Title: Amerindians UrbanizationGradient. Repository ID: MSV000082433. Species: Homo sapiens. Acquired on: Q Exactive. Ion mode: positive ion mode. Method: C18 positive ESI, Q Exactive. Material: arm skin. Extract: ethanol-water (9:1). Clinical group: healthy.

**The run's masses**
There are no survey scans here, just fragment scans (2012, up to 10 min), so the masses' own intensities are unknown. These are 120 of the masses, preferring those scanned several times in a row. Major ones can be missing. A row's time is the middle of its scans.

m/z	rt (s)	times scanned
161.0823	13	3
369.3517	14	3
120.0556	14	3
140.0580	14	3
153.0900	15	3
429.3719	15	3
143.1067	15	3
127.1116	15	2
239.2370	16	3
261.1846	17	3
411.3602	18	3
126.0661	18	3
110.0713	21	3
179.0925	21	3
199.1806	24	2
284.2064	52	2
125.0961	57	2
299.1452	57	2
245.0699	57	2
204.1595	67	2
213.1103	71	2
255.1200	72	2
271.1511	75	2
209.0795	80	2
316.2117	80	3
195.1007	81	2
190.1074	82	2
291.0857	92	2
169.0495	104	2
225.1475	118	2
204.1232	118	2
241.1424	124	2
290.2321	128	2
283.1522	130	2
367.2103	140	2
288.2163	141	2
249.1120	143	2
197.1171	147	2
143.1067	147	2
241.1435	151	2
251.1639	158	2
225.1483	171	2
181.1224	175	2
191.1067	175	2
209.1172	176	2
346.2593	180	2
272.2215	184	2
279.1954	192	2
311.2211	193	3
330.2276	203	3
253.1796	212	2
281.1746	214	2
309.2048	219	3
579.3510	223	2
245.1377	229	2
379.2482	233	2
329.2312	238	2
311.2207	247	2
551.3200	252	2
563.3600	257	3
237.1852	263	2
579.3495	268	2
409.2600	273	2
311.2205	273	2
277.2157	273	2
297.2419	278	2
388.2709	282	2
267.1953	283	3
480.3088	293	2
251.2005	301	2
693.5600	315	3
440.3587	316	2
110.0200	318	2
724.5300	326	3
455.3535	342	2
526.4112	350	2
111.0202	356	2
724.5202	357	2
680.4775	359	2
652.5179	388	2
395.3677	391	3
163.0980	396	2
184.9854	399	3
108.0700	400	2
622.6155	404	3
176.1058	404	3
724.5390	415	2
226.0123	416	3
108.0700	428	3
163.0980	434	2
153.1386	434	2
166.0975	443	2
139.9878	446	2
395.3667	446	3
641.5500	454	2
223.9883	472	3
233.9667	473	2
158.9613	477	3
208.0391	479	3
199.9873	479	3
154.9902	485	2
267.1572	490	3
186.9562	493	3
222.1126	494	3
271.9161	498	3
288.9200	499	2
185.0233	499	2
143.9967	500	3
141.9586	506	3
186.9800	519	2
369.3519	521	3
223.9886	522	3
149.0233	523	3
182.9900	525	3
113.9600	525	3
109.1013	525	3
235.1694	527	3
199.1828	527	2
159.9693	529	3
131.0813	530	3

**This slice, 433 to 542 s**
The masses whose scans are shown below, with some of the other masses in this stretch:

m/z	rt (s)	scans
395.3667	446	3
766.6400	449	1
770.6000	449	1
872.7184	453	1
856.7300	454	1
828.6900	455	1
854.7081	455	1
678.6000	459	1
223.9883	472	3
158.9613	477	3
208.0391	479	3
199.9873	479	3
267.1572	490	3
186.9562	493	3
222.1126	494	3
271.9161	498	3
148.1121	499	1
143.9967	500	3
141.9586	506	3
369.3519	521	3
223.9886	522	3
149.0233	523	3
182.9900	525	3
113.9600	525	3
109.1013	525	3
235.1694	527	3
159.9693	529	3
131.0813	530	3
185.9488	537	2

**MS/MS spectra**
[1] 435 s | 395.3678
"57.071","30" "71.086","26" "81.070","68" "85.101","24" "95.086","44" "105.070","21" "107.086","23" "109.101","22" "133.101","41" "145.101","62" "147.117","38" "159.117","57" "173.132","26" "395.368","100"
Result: C29H47+; most likely C29H50O2 as [M+H-2H2O]+. No structure assigned.
Peak assignments:
- 395.368 C29H47+ precursor
- 173.132 C13H17+
- 159.117 C12H15+
- 147.117 C11H15+
- 145.101 C11H13+
- 109.101 C8H13+
- 107.086 C8H11+
- 105.070 C8H9+
- 95.086 C7H11+
- 85.101 C6H13+
- 81.070 C6H9+
- 71.086 C5H11+
- 57.071 C4H9+

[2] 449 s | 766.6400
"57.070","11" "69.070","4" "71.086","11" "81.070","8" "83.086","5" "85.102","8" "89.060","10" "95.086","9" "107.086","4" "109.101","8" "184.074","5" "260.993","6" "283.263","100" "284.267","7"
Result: Fragments with one fitting formula: 109.101 C8H13+, 95.086 C7H11+, 89.060 C4H9O2+, 85.102 C6H13+, 83.086 C6H11+, 81.070 C6H9+, 71.086 C5H11+, 57.070 C4H9+.

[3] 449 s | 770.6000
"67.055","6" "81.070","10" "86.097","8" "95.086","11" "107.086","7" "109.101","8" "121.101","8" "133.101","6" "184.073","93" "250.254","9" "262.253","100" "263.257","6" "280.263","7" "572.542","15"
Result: Fragments with one fitting formula: 109.101 C8H13+, 107.086 C8H11+, 95.086 C7H11+, 86.097 C5H12N+, 81.070 C6H9+, 67.055 C5H7+.

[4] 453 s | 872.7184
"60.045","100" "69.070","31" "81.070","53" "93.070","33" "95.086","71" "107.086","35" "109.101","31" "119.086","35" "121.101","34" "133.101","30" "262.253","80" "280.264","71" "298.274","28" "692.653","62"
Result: Likely the lipid HexCer 44:1;O4 (C50H97NO10, [M+H]+).
Peak assignments:
- 692.653 C44H86NO4+
- 298.274 C18H36NO2+
- 280.264 C18H34NO+
- 262.253 C18H32N+
- 119.086 C9H11+
- 109.101 C8H13+
- 107.086 C8H11+
- 95.086 C7H11+
- 93.070 C7H9+
- 81.070 C6H9+
- 69.070 C5H9+
- 60.045 C2H6NO+

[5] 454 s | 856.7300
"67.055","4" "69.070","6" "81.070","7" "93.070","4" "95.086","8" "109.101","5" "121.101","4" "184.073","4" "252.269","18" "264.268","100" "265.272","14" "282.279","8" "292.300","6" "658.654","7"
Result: Fragments with one fitting formula: 95.086 C7H11+, 81.070 C6H9+, 69.070 C5H9+.

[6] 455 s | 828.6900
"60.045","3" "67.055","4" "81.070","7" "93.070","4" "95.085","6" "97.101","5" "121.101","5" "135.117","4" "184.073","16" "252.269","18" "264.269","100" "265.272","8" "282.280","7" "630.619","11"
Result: C48H94NO9+; most likely C48H93NO9 as [M+H]+. No structure assigned.
Peak assignments:
- 630.619 C42H80NO2+
- 282.280 C18H36NO+
- 264.269 C18H34N+
- 252.269 C17H34N+
- 135.117 C10H15+
- 97.101 C7H13+
- 95.085 C7H11+
- 81.070 C6H9+
- 67.055 C5H7+

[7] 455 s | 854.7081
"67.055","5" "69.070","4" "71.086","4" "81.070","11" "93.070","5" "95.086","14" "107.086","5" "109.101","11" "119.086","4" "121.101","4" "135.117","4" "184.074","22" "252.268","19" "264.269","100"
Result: Ion formula probably C50H96NO9+.
Peak assignments:
- 264.269 C18H34N+
- 252.268 C17H34N+
- 109.101 C8H13+
- 107.086 C8H11+
- 95.086 C7H11+
- 93.070 C7H9+
- 81.070 C6H9+
- 71.086 C5H11+
- 69.070 C5H9+
- 67.055 C5H7+

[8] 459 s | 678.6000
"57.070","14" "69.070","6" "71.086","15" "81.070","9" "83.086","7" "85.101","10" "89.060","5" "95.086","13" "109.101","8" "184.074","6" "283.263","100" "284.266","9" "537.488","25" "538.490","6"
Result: Fragments with one fitting formula: 109.101 C8H13+, 95.086 C7H11+, 85.101 C6H13+, 83.086 C6H11+, 81.070 C6H9+, 71.086 C5H11+, 69.070 C5H9+, 57.070 C4H9+. Tentative formulas, best first: C42H80NO5+ 0.39.

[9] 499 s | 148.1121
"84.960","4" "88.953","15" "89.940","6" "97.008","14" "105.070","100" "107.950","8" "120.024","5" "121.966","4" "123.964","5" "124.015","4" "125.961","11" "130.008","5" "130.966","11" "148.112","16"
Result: Ion formula probably C10H14N+.
Peak assignments:
- 148.112 C10H14N+ precursor
- 105.070 C8H9+ (loss of C2H5N)

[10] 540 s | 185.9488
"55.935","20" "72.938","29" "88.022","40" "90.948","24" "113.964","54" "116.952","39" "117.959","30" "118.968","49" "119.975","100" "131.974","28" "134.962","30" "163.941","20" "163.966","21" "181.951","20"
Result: Likely inorganic or metal-containing ion.

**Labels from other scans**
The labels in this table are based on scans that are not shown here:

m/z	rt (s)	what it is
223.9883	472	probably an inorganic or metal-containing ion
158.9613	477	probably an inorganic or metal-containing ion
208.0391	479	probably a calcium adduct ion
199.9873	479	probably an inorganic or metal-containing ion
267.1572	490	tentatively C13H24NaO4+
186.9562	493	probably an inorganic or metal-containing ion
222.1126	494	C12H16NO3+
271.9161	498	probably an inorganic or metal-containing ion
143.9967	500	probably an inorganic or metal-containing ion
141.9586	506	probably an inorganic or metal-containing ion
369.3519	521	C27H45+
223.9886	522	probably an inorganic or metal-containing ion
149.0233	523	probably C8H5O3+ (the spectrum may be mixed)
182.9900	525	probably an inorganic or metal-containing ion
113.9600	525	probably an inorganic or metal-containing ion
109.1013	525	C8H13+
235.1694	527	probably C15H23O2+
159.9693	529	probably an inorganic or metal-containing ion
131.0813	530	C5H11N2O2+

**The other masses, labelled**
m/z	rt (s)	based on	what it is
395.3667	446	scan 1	probably C29H50O2 [M+H-2H2O]+
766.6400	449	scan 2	unknown
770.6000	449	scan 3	unknown
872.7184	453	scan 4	likely HexCer 44:1;O4, C50H97NO10 [M+H]+
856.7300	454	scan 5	unknown
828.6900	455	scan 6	probably C48H93NO9 [M+H]+
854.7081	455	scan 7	tentatively C50H96NO9+
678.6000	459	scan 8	unknown
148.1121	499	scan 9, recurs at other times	tentatively C10H14N+ (perhaps background, or a peak's tail)
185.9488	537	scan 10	probably an inorganic or metal-containing ion